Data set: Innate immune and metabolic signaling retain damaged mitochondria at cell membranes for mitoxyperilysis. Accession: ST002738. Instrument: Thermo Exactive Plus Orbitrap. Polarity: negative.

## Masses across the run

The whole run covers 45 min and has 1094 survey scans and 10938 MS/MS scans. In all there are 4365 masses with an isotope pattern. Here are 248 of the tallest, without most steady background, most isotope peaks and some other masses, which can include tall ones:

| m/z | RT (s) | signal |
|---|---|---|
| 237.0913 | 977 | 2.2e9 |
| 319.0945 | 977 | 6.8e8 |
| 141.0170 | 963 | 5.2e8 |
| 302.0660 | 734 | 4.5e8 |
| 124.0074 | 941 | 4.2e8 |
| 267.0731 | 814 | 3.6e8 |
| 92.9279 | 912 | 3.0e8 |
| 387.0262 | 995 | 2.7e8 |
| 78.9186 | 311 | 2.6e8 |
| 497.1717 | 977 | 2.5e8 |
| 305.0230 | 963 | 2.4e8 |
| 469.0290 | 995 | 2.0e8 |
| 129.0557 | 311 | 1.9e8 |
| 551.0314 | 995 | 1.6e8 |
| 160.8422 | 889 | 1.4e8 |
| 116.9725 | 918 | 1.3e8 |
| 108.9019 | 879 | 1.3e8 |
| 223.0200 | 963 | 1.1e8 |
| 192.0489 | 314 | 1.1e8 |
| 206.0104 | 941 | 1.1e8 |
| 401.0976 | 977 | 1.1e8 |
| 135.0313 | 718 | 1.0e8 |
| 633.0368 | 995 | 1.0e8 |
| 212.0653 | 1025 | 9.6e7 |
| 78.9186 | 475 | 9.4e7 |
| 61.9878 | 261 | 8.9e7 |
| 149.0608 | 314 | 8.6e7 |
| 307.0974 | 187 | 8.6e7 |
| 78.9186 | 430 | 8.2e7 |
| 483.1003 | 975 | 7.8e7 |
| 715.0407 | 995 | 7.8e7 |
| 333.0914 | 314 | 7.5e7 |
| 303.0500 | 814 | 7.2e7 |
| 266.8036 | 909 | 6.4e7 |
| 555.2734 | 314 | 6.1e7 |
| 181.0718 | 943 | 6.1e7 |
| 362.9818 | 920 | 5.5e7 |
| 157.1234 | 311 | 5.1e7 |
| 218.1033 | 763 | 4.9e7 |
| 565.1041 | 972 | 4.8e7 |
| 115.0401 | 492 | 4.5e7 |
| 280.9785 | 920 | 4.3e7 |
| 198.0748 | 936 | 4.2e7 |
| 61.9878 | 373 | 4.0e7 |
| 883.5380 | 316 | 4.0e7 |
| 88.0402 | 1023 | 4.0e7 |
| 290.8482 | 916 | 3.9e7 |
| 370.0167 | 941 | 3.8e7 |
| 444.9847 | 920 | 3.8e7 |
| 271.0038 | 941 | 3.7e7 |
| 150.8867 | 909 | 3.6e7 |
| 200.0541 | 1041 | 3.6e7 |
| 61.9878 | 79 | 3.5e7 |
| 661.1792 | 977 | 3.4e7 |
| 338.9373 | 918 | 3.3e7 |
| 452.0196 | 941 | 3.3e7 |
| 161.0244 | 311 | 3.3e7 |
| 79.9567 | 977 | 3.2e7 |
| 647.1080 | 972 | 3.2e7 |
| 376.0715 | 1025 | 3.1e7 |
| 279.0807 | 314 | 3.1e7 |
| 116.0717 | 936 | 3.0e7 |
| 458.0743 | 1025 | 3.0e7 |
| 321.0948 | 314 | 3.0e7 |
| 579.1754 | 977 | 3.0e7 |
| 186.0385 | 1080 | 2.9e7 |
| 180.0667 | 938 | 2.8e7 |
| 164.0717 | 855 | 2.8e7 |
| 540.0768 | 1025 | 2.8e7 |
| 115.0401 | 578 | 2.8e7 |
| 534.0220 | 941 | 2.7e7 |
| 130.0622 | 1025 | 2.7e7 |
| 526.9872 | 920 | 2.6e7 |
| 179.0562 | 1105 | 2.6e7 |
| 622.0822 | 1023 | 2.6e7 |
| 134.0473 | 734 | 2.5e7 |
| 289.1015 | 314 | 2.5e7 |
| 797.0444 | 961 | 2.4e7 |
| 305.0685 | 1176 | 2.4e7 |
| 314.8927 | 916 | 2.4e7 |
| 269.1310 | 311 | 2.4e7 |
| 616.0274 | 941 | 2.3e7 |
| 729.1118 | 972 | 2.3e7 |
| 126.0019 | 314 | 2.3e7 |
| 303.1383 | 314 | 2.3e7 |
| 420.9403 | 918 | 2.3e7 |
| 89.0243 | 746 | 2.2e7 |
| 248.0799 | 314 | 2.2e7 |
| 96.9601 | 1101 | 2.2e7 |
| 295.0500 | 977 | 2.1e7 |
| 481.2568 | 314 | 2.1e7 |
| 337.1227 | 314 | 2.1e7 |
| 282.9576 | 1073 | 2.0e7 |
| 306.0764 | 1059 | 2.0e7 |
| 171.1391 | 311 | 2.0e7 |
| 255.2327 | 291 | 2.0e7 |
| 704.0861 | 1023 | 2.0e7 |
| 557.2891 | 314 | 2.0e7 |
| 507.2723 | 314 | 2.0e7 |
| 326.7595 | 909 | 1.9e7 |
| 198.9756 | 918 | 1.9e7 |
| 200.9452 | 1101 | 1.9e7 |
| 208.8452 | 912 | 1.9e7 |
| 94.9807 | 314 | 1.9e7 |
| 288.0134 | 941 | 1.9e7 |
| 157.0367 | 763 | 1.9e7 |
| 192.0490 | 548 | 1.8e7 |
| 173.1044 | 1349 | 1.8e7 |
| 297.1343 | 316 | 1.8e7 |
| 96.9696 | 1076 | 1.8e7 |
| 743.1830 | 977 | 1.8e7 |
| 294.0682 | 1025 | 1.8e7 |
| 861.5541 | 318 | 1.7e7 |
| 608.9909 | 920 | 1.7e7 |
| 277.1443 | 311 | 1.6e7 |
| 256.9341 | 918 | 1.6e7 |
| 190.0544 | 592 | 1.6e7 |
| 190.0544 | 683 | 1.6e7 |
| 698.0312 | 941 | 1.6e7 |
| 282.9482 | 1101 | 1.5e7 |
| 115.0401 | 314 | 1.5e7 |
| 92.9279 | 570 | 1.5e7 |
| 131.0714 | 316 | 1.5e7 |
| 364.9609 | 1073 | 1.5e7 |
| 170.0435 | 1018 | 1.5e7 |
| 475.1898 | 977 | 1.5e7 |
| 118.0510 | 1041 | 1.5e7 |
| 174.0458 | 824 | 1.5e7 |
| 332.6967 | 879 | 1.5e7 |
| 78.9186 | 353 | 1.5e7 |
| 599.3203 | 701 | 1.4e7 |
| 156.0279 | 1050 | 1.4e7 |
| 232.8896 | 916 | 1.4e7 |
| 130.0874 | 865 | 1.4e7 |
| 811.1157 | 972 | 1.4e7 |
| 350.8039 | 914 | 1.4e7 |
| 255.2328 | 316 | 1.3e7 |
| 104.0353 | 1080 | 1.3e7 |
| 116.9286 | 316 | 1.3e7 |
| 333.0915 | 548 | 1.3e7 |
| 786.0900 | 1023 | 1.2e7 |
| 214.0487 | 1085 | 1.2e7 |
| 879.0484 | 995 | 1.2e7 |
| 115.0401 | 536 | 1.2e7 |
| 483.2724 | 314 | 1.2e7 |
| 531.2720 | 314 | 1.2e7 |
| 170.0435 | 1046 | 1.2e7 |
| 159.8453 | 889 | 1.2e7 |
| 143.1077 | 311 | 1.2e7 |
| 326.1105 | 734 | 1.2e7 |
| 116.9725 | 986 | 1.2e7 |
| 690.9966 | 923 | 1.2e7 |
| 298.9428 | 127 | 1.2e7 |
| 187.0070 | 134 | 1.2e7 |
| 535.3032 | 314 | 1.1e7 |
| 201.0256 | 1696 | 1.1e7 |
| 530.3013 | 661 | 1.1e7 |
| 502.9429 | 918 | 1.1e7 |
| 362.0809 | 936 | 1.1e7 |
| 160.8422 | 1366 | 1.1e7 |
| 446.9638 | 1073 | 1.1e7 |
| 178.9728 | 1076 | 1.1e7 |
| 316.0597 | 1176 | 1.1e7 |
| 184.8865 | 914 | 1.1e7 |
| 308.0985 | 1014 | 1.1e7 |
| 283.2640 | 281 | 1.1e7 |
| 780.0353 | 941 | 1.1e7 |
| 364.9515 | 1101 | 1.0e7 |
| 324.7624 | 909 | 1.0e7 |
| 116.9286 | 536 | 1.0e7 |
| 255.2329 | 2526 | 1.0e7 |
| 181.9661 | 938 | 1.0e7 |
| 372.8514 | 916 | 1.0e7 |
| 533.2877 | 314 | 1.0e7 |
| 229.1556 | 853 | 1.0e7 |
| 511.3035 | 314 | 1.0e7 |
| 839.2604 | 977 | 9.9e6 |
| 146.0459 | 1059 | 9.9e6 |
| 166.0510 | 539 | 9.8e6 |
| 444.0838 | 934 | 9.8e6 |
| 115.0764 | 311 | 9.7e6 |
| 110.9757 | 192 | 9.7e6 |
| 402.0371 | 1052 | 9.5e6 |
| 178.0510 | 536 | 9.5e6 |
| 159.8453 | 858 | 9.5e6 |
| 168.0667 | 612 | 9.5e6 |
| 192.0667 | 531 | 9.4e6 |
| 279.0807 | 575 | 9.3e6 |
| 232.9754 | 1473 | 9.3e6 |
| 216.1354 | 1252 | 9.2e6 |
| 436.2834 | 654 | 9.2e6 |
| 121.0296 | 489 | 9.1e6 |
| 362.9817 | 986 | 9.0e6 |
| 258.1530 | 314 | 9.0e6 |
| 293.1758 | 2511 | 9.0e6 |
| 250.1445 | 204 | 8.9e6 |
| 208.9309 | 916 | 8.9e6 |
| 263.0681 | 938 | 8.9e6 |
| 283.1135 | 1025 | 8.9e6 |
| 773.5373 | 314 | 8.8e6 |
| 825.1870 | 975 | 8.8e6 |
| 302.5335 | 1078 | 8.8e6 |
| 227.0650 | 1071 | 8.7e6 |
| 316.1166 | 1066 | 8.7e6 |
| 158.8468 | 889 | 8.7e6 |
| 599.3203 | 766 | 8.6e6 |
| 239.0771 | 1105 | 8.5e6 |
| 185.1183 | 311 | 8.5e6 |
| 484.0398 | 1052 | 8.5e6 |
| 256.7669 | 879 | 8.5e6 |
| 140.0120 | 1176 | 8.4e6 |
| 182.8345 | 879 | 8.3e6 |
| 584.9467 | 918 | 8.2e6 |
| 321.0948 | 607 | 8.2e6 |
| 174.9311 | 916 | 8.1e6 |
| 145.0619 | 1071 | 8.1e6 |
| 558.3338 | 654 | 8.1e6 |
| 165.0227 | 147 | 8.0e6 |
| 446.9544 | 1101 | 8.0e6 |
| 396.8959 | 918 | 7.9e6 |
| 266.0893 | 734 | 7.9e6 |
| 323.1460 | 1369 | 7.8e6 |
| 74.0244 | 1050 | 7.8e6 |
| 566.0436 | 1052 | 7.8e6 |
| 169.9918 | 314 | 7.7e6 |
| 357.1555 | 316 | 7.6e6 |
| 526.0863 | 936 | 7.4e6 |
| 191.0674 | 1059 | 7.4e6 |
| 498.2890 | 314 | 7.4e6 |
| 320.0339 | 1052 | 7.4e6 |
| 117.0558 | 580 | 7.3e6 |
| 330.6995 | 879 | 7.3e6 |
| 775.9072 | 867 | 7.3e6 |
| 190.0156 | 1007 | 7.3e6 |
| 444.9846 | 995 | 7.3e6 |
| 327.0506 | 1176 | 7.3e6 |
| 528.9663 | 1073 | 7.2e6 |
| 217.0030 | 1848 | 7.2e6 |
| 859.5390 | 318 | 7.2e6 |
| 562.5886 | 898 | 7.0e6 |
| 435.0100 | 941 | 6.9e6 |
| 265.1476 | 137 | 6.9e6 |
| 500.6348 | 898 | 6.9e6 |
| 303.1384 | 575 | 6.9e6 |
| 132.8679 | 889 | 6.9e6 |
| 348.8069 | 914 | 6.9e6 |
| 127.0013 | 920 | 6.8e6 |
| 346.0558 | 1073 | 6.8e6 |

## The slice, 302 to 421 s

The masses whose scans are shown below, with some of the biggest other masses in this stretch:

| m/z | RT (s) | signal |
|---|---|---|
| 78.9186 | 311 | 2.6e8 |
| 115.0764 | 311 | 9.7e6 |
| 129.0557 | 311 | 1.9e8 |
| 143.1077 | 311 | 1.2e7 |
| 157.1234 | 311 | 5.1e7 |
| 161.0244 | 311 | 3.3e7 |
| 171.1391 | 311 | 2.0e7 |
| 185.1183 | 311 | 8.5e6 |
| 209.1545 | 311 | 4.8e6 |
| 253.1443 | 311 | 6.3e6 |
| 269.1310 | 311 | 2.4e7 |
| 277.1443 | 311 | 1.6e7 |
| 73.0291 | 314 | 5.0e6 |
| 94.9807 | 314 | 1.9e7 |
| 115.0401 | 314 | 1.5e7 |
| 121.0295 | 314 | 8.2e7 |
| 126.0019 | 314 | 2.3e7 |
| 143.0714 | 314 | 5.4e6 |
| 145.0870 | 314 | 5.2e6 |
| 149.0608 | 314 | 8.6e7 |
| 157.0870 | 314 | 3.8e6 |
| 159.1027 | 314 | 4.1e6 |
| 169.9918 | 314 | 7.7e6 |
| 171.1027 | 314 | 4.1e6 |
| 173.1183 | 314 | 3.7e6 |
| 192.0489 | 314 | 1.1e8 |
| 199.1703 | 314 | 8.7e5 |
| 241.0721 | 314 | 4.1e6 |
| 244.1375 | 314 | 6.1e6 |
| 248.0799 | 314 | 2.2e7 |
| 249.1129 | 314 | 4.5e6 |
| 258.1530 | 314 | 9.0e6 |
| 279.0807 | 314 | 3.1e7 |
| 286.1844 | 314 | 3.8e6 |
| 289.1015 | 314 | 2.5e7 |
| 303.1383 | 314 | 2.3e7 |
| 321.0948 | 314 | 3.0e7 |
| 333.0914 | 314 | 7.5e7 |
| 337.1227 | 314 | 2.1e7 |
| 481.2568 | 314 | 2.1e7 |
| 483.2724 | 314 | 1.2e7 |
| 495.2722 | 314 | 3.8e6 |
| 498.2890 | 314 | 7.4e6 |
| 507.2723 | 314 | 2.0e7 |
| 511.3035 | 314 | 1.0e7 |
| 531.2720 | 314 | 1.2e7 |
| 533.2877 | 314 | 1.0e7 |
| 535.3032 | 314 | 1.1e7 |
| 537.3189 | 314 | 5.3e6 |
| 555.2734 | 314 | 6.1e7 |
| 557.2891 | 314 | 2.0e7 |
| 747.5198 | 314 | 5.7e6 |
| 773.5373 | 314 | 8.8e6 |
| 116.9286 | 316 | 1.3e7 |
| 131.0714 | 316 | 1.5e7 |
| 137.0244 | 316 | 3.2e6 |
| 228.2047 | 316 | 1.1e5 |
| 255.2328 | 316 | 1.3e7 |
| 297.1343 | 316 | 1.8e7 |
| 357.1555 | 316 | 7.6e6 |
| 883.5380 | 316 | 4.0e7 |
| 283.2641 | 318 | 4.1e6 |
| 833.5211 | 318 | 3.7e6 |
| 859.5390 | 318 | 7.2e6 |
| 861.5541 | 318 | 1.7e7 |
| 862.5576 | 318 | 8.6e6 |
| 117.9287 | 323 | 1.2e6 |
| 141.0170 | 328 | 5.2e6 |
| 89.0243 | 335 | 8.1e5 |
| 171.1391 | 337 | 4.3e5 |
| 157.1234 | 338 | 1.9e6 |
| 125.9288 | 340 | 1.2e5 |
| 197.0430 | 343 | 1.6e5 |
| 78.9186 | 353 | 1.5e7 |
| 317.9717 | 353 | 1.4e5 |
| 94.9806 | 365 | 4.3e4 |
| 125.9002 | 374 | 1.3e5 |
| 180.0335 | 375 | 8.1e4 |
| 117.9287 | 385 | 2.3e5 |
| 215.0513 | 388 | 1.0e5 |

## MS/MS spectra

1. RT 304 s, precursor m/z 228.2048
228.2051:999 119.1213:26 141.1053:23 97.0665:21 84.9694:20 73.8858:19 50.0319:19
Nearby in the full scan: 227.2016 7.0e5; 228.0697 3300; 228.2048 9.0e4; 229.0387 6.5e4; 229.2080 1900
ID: Best ion formula, uncertain: C14H27O2-. The selected precursor is its M+1 isotope peak.

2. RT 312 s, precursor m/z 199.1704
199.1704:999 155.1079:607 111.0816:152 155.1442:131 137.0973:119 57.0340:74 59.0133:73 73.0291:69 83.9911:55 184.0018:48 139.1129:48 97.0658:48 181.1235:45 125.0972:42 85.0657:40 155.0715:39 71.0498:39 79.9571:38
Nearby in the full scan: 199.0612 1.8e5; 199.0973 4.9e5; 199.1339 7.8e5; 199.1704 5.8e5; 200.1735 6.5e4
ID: C12H23O2-; most likely C12H24O2 as [M-H]-. No structure assigned.
Peak formulas, by exact mass: 199.1704 C12H23O2- precursor | 155.1442 C10H19O- loss of C2H4O | 155.1079 C9H15O2- loss of C3H8 | 139.1129 C9H15O- loss of C3H8O | 137.0973 C9H13O- | 125.0972 C8H13O- loss of C4H10O | 111.0816 C7H11O- loss of C5H12O | 97.0658 C6H9O- | 85.0657 C5H9O- | 73.0291 C3H5O2- | 71.0498 C4H7O- | 59.0133 C2H3O2- | 57.0340 C3H5O-

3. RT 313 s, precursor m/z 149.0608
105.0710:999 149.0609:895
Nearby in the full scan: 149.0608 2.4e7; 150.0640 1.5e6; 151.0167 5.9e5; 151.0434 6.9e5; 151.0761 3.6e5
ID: C9H9O2-; most likely C9H10O2 as [M-H]-. No structure assigned. This scan alone may not settle the call.
Peak formulas, by exact mass: 149.0609 C9H9O2- precursor | 105.0710 C8H9- loss of CO2

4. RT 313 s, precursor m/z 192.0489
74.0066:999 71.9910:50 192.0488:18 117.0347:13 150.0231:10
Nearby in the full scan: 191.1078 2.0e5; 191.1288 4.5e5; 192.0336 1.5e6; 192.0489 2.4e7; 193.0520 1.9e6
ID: C10H10NOS-; most likely C10H11NOS as [M-H]-. No structure assigned. Likely class: Benzene and substituted derivatives.
Peak formulas, by exact mass: 192.0488 C10H10NOS- precursor | 74.0066 C2H4NS- | 71.9910 C2H2NS-
Structure candidates for C10H11NOS [M-H]-, most likely first: N-ethanethioyl-2-phenylacetamide, CC(=S)NC(=O)Cc1ccccc1, p=20% | O=C(Cc1ccccc1)NC=CS (in silico), p=10% | other, p=70%

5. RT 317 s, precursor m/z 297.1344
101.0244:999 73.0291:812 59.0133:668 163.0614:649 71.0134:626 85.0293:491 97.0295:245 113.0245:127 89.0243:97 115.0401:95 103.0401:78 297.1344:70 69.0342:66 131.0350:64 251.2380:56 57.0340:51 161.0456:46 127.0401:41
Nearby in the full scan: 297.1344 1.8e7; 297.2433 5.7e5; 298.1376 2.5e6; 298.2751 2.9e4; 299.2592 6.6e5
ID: C15H21O6-; most likely C15H22O6 as [M-H]-. No structure assigned.
Peak formulas, by exact mass: 297.1344 C15H21O6- precursor | 163.0614 C6H11O5- | 161.0456 C6H9O5- | 131.0350 C5H7O4- | 127.0401 C6H7O3- | 115.0401 C5H7O3- | 113.0245 C5H5O3- | 103.0401 C4H7O3- | 101.0244 C4H5O3- | 97.0295 C5H5O2- | 89.0243 C3H5O3- | 85.0293 C4H5O2- | 73.0291 C3H5O2- | 71.0134 C3H3O2- | 69.0342 C4H5O- | 59.0133 C2H3O2- | 57.0340 C3H5O-

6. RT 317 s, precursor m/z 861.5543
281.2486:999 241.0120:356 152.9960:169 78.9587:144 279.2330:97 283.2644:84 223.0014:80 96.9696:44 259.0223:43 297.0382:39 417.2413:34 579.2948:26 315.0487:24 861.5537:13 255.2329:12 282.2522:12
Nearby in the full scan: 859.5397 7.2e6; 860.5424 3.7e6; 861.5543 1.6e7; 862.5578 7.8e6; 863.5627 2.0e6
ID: phosphatidylinositol; PI 18:1_18:1; C45H83O13P; [M-H]-.
Peak formulas, by exact mass: 861.5537 C45H82O13P- precursor | 283.2644 C18H35O2- | 281.2486 C18H33O2- | 279.2330 C18H31O2- | 259.0223 C6H12O9P- | 241.0120 C6H10O8P- | 223.0014 C6H8O7P- | 152.9960 C3H6O5P- | 96.9696 H2O4P- | 78.9587 O3P-

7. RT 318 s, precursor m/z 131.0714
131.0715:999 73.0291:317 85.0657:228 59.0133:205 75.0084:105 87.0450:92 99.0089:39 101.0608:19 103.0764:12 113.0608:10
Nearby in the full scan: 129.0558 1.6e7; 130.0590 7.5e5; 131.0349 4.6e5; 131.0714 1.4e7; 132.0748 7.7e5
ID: The ion is C6H11O3-.
Peak formulas, by exact mass: 131.0715 C6H11O3- precursor | 101.0608 C5H9O2- loss of CH2O | 87.0450 C4H7O2- loss of C2H4O | 85.0657 C5H9O- loss of CH2O2 | 75.0084 C2H3O3- loss of C4H8 | 73.0291 C3H5O2- loss of C3H6O | 59.0133 C2H3O2- loss of C4H8O

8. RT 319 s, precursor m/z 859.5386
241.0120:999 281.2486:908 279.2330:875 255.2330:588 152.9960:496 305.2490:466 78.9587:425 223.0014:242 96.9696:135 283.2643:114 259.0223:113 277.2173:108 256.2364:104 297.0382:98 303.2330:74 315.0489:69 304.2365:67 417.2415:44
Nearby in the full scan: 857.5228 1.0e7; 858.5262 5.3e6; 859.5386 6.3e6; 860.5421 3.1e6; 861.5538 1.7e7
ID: Lipid: PI 36:3 (C45H81O13P, [M-H]-). Sum composition; the individual chains are not resolved.
Peak formulas, by exact mass: 417.2415 C21H38O6P- | 315.0489 C9H16O10P- | 305.2490 C20H33O2- | 303.2330 C20H31O2- | 297.0382 C9H14O9P- | 283.2643 C18H35O2- | 281.2486 C18H33O2- | 279.2330 C18H31O2- | 277.2173 C18H29O2- | 259.0223 C6H12O9P- | 255.2330 C16H31O2- | 241.0120 C6H10O8P- | 223.0014 C6H8O7P- | 152.9960 C3H6O5P- | 96.9696 H2O4P- | 78.9587 O3P-

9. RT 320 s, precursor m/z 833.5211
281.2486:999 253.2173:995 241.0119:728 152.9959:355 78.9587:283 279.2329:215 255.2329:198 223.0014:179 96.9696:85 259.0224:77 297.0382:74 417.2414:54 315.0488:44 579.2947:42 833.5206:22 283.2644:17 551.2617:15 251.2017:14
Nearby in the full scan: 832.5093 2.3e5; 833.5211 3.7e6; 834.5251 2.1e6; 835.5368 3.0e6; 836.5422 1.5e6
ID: Lipid: PI 16:1_18:1 (C43H79O13P, [M-H]-).
Peak formulas, by exact mass: 833.5206 C43H78O13P- precursor | 579.2947 C27H48O11P- | 417.2414 C21H38O6P- | 315.0488 C9H16O10P- | 297.0382 C9H14O9P- | 281.2486 C18H33O2- | 279.2329 C18H31O2- | 259.0224 C6H12O9P- | 255.2329 C16H31O2- | 253.2173 C16H29O2- | 241.0119 C6H10O8P- | 223.0014 C6H8O7P- | 152.9959 C3H6O5P- | 96.9696 H2O4P- | 78.9587 O3P-

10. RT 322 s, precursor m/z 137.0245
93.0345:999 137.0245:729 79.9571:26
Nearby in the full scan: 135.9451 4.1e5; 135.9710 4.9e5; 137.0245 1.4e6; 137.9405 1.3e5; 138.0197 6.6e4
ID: C7H5O3-; most likely C7H6O3 as [M-H]-. No structure assigned. Likely class: Benzene and substituted derivatives.
Peak formulas, by exact mass: 137.0245 C7H5O3- precursor | 93.0345 C6H5O- loss of CO2

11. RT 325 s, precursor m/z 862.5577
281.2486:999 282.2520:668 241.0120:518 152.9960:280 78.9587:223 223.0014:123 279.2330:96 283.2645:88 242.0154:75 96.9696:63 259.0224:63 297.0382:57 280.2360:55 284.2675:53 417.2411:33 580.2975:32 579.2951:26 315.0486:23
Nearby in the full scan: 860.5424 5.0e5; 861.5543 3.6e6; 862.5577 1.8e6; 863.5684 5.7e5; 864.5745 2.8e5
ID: Probably PI 36:2, C45H83O13P, as [M-H]-. The selected precursor is its M+1 isotope peak.

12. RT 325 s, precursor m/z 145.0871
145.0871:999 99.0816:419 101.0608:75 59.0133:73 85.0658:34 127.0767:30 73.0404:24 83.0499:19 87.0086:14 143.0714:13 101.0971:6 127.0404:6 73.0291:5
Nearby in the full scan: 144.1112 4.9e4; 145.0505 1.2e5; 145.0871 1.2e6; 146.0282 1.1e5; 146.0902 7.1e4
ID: The ion is C7H13O3-.
Peak formulas, by exact mass: 145.0871 C7H13O3- precursor | 127.0767 C7H11O2- loss of H2O | 101.0608 C5H9O2- loss of C2H4O | 99.0816 C6H11O- loss of CH2O2 | 85.0658 C5H9O- loss of C2H4O2 | 83.0499 C5H7O- loss of C2H6O2 | 59.0133 C2H3O2- loss of C5H10O

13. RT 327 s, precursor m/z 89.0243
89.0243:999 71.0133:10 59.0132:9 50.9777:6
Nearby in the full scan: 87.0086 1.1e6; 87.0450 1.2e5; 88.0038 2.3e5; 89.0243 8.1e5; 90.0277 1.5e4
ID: C3H5O3-; most likely C3H6O3 as [M-H]-. No structure assigned.
Peak formulas, by exact mass: 89.0243 C3H5O3- precursor | 71.0133 C3H3O2- loss of H2O | 59.0132 C2H3O2- loss of CH2O
Structure candidates for C3H6O3 [M-H]-, most likely first: 2-(hydroxymethyl)oxiran-2-ol, OCC1(O)CO1, p=25% | Glyceraldehyde, O=CC(O)CO, p=13% | 3-(hydroxymethyl)oxiran-2-ol, OCC1OC1O, p=11% | other, p=51%

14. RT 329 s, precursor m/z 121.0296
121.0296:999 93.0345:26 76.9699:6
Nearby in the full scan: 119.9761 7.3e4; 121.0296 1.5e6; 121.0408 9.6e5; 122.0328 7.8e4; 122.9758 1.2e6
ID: The ion is C7H5O2-. Likely class: Organooxygen compounds. This scan alone may not settle the call.
Peak formulas, by exact mass: 121.0296 C7H5O2- precursor | 93.0345 C6H5O- loss of CO

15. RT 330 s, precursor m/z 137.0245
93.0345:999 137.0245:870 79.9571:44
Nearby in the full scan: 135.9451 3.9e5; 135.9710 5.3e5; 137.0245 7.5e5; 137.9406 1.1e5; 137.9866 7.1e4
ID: C7H5O3-; most likely C7H6O3 as [M-H]-. No structure assigned. Likely class: Benzene and substituted derivatives.
Peak formulas, by exact mass: 137.0245 C7H5O3- precursor | 93.0345 C6H5O- loss of CO2

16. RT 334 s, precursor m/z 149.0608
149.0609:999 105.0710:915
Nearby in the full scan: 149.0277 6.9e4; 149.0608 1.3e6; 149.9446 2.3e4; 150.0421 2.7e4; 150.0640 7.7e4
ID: C9H9O2-; most likely C9H10O2 as [M-H]-. No structure assigned. This scan alone may not settle the call.
Peak formulas, by exact mass: 149.0609 C9H9O2- precursor | 105.0710 C8H9- loss of CO2
Structure candidates for C9H10O2 [M-H]-, most likely first: 2,4-dimethylbenzoic acid, Cc1ccc(C(=O)O)c(C)c1, p=11% | Hydratropic acid, CC(C(=O)O)c1ccccc1, p=8% | 3,4-Dimethylbenzoic acid, Cc1ccc(C(=O)O)cc1C, p=4% | 2,5-dimethylbenzoic acid, Cc1ccc(C)c(C(=O)O)c1, p=3% | other, p=74%

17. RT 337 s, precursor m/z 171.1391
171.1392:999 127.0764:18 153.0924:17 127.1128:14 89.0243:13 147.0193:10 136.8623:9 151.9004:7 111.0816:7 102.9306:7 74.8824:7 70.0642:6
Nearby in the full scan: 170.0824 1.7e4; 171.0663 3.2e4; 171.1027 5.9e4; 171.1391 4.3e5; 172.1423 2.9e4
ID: Best ion formula, uncertain: C10H19O2-.

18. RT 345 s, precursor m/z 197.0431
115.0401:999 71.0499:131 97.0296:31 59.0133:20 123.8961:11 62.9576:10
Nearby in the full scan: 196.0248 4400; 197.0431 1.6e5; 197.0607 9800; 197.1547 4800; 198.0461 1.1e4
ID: Best ion formula, uncertain: C7H10NaO5-. This ion alone may not settle the call.
Peak formulas, by exact mass: 115.0401 C5H7O3- loss of C2H3NaO2 | 71.0499 C4H7O-

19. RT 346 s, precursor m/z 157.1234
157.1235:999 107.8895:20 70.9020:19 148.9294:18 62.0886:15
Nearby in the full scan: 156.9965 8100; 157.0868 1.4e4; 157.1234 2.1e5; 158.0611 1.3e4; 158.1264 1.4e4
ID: The ion is C9H17O2-.

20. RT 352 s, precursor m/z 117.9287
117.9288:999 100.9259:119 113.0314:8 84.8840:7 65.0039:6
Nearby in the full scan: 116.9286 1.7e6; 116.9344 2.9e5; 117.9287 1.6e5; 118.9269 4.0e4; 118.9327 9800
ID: Likely inorganic or metal-containing ion.

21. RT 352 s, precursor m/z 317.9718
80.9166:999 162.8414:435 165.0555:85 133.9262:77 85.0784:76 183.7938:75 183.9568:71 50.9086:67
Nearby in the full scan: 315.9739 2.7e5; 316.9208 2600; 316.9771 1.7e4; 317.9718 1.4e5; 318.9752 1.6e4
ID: Likely inorganic or metal-containing ion.

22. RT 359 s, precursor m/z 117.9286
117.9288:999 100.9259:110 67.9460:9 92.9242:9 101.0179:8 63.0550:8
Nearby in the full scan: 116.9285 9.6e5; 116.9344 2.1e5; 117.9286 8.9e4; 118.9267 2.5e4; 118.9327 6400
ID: Likely inorganic or metal-containing ion.

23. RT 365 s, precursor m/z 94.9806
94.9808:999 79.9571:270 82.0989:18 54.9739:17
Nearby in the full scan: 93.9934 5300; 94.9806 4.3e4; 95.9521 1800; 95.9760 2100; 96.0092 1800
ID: [M-H]- of CH4O3S; best candidate, uncertain: Methanesulfonic acid, CS(=O)(=O)O. Likely class: Organic sulfonic acids and derivatives.
Structure candidates for CH4O3S [M-H]-, most likely first: Methanesulfonic acid, CS(=O)(=O)O, p=51% | other, p=49%

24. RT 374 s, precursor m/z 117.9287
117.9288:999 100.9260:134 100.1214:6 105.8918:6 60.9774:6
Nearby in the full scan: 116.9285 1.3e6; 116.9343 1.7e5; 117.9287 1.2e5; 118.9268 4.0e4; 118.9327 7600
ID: Likely inorganic or metal-containing ion.

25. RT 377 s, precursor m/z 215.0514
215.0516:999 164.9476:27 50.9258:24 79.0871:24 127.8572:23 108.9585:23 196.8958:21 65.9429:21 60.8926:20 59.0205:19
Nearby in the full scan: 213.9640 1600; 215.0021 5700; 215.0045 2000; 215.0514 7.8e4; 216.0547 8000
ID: Likely inorganic or metal-containing ion. This scan alone may not settle the call.

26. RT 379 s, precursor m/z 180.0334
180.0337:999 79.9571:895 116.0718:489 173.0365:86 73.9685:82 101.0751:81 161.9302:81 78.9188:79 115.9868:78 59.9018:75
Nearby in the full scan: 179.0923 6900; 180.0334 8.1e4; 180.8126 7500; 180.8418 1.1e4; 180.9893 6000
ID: [M-H]- of C5H11NO4S; best candidate, uncertain: Acamprosate, CC(=O)NCCCS(=O)(=O)O. Likely class: Organic sulfonic acids and derivatives.
Peak formulas, by exact mass: 180.0337 C5H10NO4S- precursor | 116.0718 C5H10NO2- loss of O2S
Structure candidates for C5H11NO4S [M-H]-, most likely first: Acamprosate, CC(=O)NCCCS(=O)(=O)O, p=56% | 2-(propanoylamino)ethanesulfonic acid, CCC(=O)NCCS(=O)(=O)O, p=14% | other, p=30%

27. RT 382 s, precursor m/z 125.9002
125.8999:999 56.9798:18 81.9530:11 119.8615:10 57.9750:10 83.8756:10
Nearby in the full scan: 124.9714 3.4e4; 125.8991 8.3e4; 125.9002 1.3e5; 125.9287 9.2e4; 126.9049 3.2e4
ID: Likely inorganic or metal-containing ion. The spectrum may be mixed.

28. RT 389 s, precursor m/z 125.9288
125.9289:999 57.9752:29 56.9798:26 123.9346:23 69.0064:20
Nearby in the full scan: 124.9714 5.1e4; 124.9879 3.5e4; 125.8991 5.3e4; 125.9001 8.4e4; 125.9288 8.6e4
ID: Likely inorganic or metal-containing ion. The spectrum may be mixed.

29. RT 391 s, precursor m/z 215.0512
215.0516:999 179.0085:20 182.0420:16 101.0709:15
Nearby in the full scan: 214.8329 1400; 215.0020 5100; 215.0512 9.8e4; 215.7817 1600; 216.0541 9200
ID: Likely inorganic or metal-containing ion. This scan alone may not settle the call.

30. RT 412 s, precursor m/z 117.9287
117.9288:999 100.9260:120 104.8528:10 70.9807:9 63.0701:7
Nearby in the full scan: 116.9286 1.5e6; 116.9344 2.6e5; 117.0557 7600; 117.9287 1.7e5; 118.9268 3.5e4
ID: Likely inorganic or metal-containing ion.

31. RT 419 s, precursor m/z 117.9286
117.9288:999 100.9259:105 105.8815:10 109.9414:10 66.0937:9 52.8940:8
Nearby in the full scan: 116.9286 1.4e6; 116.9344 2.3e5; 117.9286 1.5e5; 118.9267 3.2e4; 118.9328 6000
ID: Likely inorganic or metal-containing ion.

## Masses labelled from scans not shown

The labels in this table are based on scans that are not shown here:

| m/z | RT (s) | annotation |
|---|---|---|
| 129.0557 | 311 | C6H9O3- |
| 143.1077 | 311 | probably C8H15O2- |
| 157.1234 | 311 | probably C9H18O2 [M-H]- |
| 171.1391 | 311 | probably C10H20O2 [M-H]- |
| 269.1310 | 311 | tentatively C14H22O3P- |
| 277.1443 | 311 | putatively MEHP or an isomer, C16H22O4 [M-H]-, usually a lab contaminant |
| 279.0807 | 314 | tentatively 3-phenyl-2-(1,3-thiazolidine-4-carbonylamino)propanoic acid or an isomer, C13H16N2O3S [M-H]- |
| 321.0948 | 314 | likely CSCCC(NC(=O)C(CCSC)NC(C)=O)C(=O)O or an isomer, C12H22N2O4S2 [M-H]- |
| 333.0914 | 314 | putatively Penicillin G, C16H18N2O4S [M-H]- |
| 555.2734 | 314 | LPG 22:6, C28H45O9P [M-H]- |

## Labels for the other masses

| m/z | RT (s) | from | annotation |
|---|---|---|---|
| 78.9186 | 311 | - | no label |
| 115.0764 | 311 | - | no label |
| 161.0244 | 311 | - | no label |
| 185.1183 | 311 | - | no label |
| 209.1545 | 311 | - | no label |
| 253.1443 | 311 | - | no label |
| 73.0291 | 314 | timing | probably an in-source fragment of the molecule that gives 131.0714 (C6H11O3-) |
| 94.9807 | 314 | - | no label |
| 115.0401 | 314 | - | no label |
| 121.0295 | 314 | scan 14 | probably C7H5O2- |
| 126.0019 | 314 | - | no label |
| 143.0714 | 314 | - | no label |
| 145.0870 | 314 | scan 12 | C7H13O3- |
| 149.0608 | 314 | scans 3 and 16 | probably C9H10O2 [M-H]- |
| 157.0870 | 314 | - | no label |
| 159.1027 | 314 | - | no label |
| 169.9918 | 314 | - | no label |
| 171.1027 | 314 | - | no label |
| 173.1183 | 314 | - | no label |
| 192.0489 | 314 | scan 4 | probably C10H11NOS [M-H]- |
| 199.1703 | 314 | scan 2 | probably C12H24O2 [M-H]- |
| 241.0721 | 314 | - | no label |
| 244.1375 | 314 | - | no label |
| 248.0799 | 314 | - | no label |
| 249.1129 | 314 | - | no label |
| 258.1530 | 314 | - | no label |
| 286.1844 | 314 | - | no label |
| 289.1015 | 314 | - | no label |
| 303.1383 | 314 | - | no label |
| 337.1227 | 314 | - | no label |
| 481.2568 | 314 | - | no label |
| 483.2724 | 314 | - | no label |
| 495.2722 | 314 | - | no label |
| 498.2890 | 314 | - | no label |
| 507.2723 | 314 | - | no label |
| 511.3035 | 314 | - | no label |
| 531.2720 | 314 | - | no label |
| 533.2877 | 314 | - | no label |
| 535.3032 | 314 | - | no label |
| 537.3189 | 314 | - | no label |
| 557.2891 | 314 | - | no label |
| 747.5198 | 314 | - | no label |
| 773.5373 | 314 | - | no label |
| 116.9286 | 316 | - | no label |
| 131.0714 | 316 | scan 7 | C6H11O3- |
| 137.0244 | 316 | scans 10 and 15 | probably C7H6O3 [M-H]- |
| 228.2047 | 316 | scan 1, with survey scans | probably an isotope peak of 227.2015 |
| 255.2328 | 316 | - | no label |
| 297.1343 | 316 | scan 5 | probably C15H22O6 [M-H]- |
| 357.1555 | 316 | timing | probably [M+CH3COO]- of the molecule that gives 297.1343 (C15H22O6) |
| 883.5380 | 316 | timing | probably [M+Na-2H]- of the molecule that gives 861.5541 (PI 18:1_18:1) |
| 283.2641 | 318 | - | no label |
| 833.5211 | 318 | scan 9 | PI 16:1_18:1, C43H79O13P [M-H]- |
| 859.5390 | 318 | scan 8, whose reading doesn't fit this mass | no label |
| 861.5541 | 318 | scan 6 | PI 18:1_18:1, C45H83O13P [M-H]- |
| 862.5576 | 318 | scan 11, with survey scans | probably an isotope peak of 861.5541 |
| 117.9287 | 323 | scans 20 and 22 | probably an inorganic or metal-containing ion |
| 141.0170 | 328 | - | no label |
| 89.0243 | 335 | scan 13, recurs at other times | probably C3H6O3 [M-H]- (perhaps background, or a peak's tail) |
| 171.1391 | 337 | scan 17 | tentatively C10H19O2- |
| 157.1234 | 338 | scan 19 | probably C9H17O2- |
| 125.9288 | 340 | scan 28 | probably an inorganic or metal-containing ion |
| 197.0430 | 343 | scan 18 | tentatively C7H10NaO5- |
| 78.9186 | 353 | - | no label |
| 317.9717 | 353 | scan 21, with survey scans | probably an isotope peak of 315.9738 |
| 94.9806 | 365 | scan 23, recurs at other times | tentatively Methanesulfonic acid, CH4O3S [M-H]-, usually a lab contaminant (perhaps background, or a peak's tail) |
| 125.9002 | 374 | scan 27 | probably an inorganic or metal-containing ion |
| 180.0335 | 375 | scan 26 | tentatively Acamprosate, C5H11NO4S [M-H]- |
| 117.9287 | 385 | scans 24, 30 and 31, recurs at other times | probably an inorganic or metal-containing ion (perhaps background, or a peak's tail) |
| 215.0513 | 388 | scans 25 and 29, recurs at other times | probably an inorganic or metal-containing ion (perhaps background, or a peak's tail) |

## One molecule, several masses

- At 316 s, 2 masses probably come from one molecule, C15H22O6: 297.1343 [M-H]- and 357.1555 [M+CH3COO]-.
- At 318 s, 2 masses probably come from one molecule, PI 18:1_18:1 (C45H83O13P): 861.5541 [M-H]- and 883.5380 [M+Na-2H]-.